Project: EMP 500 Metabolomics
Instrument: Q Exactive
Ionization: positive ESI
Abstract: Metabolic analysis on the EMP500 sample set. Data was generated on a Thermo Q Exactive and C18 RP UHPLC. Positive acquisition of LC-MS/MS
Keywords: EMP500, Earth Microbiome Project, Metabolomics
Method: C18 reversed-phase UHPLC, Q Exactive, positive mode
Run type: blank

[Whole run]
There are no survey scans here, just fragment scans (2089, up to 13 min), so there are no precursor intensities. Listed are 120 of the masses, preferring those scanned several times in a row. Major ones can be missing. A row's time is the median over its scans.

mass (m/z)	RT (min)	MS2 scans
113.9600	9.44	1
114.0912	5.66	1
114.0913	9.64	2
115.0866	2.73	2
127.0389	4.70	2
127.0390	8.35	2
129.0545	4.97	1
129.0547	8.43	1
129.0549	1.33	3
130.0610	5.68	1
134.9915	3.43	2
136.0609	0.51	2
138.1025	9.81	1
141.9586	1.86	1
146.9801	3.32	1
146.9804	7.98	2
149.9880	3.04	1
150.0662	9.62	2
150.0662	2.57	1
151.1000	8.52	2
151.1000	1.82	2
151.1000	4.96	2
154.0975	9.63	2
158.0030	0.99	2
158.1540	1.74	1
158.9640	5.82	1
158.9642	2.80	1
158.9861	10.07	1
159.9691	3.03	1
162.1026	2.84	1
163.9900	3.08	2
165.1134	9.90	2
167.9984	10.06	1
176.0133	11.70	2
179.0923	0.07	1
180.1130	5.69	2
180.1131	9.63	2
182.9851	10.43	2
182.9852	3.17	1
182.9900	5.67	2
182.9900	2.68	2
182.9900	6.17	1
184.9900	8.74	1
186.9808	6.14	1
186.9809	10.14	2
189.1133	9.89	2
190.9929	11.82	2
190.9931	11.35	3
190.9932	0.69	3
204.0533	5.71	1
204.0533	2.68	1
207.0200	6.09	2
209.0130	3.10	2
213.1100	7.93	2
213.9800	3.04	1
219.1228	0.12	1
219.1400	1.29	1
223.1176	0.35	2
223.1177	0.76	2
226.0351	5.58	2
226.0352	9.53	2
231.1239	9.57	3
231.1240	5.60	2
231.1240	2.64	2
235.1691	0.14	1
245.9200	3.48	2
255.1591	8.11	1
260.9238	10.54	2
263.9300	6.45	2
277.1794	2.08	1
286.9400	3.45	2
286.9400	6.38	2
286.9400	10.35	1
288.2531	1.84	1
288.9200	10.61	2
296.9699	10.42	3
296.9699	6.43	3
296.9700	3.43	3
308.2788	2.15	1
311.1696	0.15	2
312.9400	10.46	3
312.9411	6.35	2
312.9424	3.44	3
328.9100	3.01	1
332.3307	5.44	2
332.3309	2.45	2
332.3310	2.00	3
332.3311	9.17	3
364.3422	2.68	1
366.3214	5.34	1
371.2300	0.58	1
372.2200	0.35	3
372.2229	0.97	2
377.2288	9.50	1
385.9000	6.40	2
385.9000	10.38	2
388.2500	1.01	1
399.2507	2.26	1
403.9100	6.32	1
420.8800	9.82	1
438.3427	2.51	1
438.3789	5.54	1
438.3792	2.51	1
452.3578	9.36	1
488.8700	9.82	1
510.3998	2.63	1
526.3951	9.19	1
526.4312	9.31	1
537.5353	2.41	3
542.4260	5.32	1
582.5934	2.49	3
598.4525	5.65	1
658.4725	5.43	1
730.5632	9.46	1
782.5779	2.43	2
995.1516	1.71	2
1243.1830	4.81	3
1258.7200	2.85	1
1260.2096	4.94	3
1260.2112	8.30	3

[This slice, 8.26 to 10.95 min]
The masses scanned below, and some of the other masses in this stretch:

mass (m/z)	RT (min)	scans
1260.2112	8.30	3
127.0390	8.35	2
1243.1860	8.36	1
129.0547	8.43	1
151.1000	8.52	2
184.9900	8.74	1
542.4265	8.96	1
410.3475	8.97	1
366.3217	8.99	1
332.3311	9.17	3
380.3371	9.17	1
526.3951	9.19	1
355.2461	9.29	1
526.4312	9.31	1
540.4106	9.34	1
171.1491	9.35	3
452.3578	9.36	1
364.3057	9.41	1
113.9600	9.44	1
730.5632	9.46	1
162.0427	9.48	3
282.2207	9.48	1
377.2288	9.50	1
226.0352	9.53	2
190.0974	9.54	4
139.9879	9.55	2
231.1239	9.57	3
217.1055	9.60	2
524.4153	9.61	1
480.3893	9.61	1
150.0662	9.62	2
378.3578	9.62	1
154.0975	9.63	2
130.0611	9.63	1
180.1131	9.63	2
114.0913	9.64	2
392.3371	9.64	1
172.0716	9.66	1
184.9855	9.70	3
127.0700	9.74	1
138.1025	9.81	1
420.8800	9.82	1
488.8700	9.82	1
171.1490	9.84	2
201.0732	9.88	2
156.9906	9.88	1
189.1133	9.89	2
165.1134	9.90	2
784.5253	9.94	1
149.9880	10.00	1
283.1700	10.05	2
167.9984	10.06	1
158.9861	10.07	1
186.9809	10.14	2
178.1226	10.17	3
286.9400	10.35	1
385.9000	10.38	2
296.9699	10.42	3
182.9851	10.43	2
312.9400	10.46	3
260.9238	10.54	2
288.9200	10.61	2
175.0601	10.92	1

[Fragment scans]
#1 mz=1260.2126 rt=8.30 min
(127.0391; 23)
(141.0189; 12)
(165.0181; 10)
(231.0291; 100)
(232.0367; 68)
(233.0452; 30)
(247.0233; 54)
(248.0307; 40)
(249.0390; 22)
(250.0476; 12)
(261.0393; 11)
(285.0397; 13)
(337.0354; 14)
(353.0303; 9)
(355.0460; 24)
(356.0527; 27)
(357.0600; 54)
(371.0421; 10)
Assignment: Ion formula probably C60H46NO30+. Estimated probability 0.51.
Peaks: 357.0600 = C18H13O8+; 356.0527 = C18H12O8+•; 355.0460 = C18H11O8+; 285.0397 = C15H9O6+; 261.0393 = C13H9O6+; 250.0476 = C12H10O6+•; 249.0390 = C12H9O6+; 248.0307 = C12H8O6+•; 247.0233 = C12H7O6+; 233.0452 = C12H9O5+; 232.0367 = C12H8O5+•; 231.0291 = C12H7O5+; 165.0181 = C8H5O4+; 141.0189 = C6H5O4+; 127.0391 = C6H7O3+

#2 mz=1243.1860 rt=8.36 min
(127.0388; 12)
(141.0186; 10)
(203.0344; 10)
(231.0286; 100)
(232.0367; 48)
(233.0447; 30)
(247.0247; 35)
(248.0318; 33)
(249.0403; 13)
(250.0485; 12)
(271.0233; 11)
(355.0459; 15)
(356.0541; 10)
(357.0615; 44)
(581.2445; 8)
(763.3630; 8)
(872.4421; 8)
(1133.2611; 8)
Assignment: Likely formula C60H42O30 ([M+H]+, ion C60H43O30+). Estimated probability 0.78.
Peaks: 357.0615 = C18H13O8+; 356.0541 = C18H12O8+•; 355.0459 = C18H11O8+; 250.0485 = C12H10O6+•; 249.0403 = C12H9O6+; 248.0318 = C12H8O6+•; 247.0247 = C12H7O6+; 233.0447 = C12H9O5+; 232.0367 = C12H8O5+•; 231.0286 = C12H7O5+; 203.0344 = C11H7O4+; 141.0186 = C6H5O4+; 127.0388 = C6H7O3+

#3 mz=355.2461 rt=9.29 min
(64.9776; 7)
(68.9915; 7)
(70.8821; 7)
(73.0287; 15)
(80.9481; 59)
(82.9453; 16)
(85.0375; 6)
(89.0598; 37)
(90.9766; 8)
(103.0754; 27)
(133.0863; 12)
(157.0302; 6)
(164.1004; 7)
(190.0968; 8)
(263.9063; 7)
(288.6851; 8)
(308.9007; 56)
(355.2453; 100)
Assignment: Ion formula probably C18H36NaO5+. Another ion of the same compound would help confirm this.

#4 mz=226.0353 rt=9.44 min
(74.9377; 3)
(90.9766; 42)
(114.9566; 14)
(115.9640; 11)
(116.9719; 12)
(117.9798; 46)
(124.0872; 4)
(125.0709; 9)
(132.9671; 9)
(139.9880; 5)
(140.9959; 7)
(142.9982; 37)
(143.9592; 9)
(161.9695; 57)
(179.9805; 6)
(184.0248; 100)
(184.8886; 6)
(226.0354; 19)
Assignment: Likely inorganic or metal-containing ion. This scan alone may not settle the call. Estimated probability 0.78.

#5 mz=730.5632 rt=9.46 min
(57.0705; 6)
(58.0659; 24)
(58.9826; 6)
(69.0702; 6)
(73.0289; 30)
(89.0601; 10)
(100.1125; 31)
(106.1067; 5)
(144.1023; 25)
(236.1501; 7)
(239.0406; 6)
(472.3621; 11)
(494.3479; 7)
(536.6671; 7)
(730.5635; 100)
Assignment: Fragments are those of a DGTS or DGTA betaine lipid. Mass fits DGTS 34:5, C44H75NO7, as [M+H]+.
Peaks: 730.5635 = precursor; 494.3479 = C28H48NO6+; 472.3621 = C26H50NO6+; 236.1501 = C10H22NO5+; 144.1023 = C7H14NO2+; 100.1125 = C6H14N+; 73.0289 = C3H5O2+; 69.0702 = C5H9+; 58.0659 = C3H8N+; 57.0705 = C4H9+

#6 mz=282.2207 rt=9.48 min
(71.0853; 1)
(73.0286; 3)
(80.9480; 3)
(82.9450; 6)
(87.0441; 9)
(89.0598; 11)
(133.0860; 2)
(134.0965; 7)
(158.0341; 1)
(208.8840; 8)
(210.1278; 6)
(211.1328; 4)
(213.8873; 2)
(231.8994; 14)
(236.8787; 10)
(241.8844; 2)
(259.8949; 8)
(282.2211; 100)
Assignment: Small ions: 134.0965 C9H12N+, 73.0286 C3H5O2+, 71.0853 C5H11+.

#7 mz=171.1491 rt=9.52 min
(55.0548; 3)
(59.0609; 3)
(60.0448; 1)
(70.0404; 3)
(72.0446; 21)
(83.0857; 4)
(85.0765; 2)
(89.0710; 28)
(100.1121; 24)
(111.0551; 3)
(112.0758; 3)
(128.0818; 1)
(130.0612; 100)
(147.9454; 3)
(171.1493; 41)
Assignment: Likely formula C9H18N2O ([M+H]+, ion C9H19N2O+).

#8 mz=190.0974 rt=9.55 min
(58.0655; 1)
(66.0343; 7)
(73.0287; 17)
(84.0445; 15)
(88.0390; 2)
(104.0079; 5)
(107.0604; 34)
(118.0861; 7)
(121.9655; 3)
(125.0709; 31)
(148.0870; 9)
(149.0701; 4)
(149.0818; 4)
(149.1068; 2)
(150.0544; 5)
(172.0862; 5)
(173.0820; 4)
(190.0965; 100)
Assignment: Likely formula C10H11N3O ([M+H]+, ion C10H12N3O+). Estimated probability 0.71.
Peaks: 190.0965 = precursor; 172.0862 = C10H10N3+ (loss of H2O); 149.0701 = C8H9N2O+ (loss of C2H3N); 148.0870 = C8H10N3+ (loss of C2H2O); 125.0709 = C6H9N2O+ (loss of C4H3N); 107.0604 = C6H7N2+ (loss of C4H5NO); 84.0445 = C4H6NO+; 66.0343 = C4H4N+
Candidates for C10H11N3O [M+H]+, with the chance of each: Cc1cc(C)n2c(=O)cc(C)nc2n1 (in silico) (0.11); other (0.89)

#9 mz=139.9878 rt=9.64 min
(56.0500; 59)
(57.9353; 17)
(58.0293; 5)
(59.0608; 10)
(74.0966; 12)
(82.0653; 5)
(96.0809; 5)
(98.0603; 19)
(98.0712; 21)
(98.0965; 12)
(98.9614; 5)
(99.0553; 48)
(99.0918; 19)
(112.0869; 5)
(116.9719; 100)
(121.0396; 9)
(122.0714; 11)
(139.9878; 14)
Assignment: No annotation.

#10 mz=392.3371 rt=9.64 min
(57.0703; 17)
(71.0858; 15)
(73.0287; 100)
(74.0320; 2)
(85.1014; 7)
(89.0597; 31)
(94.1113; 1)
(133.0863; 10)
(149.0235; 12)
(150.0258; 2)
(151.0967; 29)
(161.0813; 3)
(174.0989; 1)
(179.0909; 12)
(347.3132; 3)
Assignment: Ion formula probably C21H46NO5+. Estimated probability 0.76.
Peaks: 179.0909 = C7H15O5+; 151.0967 = C6H15O4+; 85.1014 = C6H13+; 73.0287 = C3H5O2+; 71.0858 = C5H11+; 57.0703 = C4H9+

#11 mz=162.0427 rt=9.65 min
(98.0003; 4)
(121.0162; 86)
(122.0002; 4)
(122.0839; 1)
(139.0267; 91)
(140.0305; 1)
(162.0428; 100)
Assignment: Reads as calcium adduct ion (CaC2H10N4O2+). Estimated probability 0.67.

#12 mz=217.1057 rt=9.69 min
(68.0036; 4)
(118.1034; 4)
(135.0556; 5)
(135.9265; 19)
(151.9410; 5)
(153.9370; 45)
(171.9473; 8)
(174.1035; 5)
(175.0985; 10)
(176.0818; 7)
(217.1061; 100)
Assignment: Likely inorganic or metal-containing ion. This scan alone may not settle the call. Estimated probability 0.75.

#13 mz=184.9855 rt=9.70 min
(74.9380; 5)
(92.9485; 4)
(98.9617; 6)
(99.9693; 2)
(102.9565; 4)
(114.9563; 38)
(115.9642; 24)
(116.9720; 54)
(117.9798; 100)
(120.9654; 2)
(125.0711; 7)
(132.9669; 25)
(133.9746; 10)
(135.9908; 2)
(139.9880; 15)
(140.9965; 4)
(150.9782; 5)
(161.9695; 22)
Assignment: Likely inorganic or metal-containing ion. Estimated probability 0.80.

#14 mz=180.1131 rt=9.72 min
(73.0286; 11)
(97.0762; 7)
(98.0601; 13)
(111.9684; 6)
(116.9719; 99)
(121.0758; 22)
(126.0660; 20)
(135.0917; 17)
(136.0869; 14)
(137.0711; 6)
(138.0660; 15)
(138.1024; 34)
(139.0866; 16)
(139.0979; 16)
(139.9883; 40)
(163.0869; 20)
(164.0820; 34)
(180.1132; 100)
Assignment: Ion formula probably C9H14N3O+. Estimated probability 0.81.
Peaks: 180.1132 = precursor; 164.0820 = C8H10N3O+ (loss of CH4); 163.0869 = C9H11N2O+ (loss of NH3); 139.0866 = C7H11N2O+ (loss of C2H3N); 138.1024 = C7H12N3+ (loss of C2H2O); 138.0660 = C6H8N3O+ (loss of C3H6); 137.0711 = C7H9N2O+ (loss of C2H5N); 136.0869 = C7H10N3+ (loss of C2H4O); 135.0917 = C8H11N2+ (loss of CH3NO); 126.0660 = C5H8N3O+ (loss of C4H6); 121.0758 = C7H9N2+ (loss of C2H5NO); 98.0601 = C5H8NO+ (loss of C4H6N2); 97.0762 = C5H9N2+ (loss of C4H5NO)

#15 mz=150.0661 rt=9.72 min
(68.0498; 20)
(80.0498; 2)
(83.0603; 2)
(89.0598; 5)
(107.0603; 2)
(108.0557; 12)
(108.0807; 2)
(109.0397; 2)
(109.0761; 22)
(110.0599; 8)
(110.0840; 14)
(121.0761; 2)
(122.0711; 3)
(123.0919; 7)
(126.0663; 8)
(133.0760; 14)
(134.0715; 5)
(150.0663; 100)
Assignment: Ion formula probably C7H8N3O+.

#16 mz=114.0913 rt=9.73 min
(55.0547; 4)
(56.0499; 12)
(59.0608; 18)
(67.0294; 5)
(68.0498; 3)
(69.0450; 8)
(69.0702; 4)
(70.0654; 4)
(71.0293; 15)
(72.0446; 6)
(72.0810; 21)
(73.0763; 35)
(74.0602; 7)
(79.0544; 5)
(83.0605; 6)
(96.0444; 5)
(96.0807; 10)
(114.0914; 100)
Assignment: Likely formula C6H11NO ([M+H]+, ion C6H12NO+).

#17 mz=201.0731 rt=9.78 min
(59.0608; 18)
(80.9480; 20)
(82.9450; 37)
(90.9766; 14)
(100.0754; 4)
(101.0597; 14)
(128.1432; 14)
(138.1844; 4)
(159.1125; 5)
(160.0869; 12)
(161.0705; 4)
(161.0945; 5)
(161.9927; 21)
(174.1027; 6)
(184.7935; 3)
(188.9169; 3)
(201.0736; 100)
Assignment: Unknown.

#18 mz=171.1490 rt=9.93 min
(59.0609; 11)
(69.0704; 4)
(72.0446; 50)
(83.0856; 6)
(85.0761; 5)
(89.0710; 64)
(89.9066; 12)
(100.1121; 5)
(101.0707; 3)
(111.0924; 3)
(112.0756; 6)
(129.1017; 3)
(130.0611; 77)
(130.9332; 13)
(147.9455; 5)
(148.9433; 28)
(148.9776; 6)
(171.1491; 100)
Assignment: Likely formula C9H18N2O ([M+H]+, ion C9H19N2O+).

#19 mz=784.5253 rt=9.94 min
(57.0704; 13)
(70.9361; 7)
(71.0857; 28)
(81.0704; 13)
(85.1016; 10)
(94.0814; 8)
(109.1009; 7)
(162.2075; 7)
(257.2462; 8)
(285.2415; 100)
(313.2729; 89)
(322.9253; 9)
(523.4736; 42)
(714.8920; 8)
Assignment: sulfoquinovosyldiacylglycerol; SQDG 14:0_16:0; C39H74O12S; [M+NH4]+. Branching and the place of the chain on the backbone are not determined.
Peaks: 523.4736 = C33H63O4+; 313.2729 = C19H37O3+; 285.2415 = C17H33O3+; 257.2462 = C16H33O2+; 109.1009 = C8H13+; 85.1016 = C6H13+; 81.0704 = C6H9+; 71.0857 = C5H11+; 57.0704 = C4H9+

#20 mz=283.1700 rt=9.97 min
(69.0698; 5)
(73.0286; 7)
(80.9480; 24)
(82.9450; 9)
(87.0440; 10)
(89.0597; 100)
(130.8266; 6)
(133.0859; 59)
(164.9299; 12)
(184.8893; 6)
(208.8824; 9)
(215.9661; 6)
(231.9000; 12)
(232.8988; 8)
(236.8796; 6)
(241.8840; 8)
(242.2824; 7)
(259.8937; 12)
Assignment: Small ions: 89.0597 C4H9O2+, 87.0440 C4H7O2+, 73.0286 C3H5O2+, 69.0698 C5H9+.

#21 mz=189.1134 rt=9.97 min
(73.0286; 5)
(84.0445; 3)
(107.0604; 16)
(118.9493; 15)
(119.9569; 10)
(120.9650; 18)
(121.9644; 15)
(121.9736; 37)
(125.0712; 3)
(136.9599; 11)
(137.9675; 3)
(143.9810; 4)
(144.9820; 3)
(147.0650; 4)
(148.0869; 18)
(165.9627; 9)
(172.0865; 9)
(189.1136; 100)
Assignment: The ion is C10H13N4+. This scan alone may not settle the call.

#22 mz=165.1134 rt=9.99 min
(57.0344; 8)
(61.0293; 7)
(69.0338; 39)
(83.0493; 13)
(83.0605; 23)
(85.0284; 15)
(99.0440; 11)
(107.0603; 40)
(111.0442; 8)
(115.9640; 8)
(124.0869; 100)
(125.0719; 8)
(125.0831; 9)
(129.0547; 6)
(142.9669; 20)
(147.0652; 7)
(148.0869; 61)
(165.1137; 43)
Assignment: Ion formula probably C8H13N4+. Estimated probability 0.86.
Peaks: 165.1137 = precursor; 148.0869 = C8H10N3+ (loss of NH3); 125.0831 = C5H9N4+ (loss of C3H4); 124.0869 = C6H10N3+ (loss of C2H3N); 107.0603 = C6H7N2+ (loss of C2H6N2); 83.0605 = C4H7N2+ (loss of C4H6N2)

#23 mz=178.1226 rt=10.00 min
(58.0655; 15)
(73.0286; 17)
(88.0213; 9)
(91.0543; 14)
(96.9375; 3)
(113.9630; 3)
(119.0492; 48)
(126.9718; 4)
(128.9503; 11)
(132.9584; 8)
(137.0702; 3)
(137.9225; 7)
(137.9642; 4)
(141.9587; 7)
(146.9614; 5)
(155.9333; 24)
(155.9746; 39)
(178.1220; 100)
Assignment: Tentatively trimethyl(phenacyl)azanium, C[N+](C)(C)CC(=O)c1ccccc1 or a related isomer (C11H16NO, [M]+).

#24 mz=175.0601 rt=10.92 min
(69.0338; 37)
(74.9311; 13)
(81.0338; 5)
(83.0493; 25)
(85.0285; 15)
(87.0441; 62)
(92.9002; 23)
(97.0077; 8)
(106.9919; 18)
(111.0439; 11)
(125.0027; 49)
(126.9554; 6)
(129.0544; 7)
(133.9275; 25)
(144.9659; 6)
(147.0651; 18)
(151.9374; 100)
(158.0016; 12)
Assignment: The ion is C7H11O5+. Much of the strong signal is not assigned to this ion.

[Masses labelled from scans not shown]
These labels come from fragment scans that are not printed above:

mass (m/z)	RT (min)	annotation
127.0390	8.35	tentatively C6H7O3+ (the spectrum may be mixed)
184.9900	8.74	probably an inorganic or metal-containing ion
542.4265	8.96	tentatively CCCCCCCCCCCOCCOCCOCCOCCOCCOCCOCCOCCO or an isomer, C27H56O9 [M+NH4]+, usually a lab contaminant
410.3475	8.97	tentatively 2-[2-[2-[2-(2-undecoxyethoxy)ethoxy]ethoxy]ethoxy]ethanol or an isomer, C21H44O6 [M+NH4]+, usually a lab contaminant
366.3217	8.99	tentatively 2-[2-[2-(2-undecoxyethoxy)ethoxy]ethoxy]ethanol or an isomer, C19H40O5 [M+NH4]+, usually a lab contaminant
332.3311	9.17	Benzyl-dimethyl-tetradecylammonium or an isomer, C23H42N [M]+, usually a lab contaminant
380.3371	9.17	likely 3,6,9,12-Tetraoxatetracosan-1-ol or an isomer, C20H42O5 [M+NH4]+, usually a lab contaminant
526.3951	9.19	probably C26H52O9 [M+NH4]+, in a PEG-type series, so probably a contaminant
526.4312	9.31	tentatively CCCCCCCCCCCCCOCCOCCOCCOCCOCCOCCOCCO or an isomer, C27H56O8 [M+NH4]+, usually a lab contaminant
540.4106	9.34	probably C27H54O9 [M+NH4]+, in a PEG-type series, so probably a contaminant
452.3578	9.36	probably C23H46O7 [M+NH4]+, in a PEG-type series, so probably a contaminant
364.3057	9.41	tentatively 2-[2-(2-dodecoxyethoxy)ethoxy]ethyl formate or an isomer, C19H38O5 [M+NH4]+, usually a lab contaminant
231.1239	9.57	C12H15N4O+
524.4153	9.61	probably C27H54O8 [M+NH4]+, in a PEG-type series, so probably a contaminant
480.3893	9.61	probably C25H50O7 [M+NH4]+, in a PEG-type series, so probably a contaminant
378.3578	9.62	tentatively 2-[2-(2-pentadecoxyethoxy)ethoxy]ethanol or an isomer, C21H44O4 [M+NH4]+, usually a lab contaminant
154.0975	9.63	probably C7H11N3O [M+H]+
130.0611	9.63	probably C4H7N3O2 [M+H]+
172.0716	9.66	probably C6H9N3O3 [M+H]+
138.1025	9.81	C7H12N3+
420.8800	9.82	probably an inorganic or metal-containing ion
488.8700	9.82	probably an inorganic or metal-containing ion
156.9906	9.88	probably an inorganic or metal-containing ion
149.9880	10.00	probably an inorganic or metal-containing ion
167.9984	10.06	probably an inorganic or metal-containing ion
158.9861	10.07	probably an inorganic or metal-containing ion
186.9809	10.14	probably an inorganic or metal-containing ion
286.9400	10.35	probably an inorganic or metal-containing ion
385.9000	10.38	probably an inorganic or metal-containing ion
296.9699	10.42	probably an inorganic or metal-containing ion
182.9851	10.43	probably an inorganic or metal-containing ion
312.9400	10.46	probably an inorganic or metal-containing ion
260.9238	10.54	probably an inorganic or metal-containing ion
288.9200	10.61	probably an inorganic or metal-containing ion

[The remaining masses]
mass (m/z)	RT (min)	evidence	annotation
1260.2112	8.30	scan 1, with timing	probably [M+NH4]+ of the molecule that gives 1243.1860 (C60H42O30)
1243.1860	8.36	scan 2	probably C60H42O30 [M+H]+
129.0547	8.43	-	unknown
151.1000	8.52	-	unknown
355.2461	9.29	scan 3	tentatively C18H36NaO5+
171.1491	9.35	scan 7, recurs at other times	probably C9H18N2O [M+H]+ (perhaps background, or a peak's tail)
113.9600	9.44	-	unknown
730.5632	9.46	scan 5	DGTS 34:5, C44H75NO7 [M+H]+
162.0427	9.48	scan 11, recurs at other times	probably a calcium adduct ion (perhaps background, or a peak's tail)
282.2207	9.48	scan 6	unknown
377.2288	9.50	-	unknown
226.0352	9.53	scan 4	probably an inorganic or metal-containing ion
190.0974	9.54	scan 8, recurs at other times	probably C10H11N3O [M+H]+ (perhaps background, or a peak's tail)
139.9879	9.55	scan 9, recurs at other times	unknown (perhaps background, or a peak's tail)
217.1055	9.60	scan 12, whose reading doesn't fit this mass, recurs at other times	unknown (perhaps background, or a peak's tail)
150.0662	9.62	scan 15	tentatively C7H8N3O+
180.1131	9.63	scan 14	tentatively C9H14N3O+
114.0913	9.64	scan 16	probably C6H11NO [M+H]+
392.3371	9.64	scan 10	tentatively C21H46NO5+, in a PEG-type series, so probably a contaminant
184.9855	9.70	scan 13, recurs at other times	probably an inorganic or metal-containing ion (perhaps background, or a peak's tail)
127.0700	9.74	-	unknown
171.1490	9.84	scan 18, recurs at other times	probably C9H18N2O [M+H]+ (perhaps background, or a peak's tail)
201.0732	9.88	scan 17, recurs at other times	unknown (perhaps background, or a peak's tail)
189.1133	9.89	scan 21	probably C10H13N4+
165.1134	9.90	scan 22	tentatively C8H13N4+
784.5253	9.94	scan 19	SQDG 14:0_16:0, C39H74O12S [M+NH4]+
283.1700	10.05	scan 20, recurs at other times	unknown (perhaps background, or a peak's tail)
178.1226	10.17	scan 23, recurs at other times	tentatively trimethyl(phenacyl)azanium or an isomer, C11H16NO [M]+ (perhaps background, or a peak's tail)
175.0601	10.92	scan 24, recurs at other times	probably C7H11O5+ (the spectrum may be mixed) (perhaps background, or a peak's tail)

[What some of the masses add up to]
- At 8.36 min, 2 masses probably come from one molecule, C60H42O30: 1243.1860 [M+H]+ and 1260.2112 [M+NH4]+.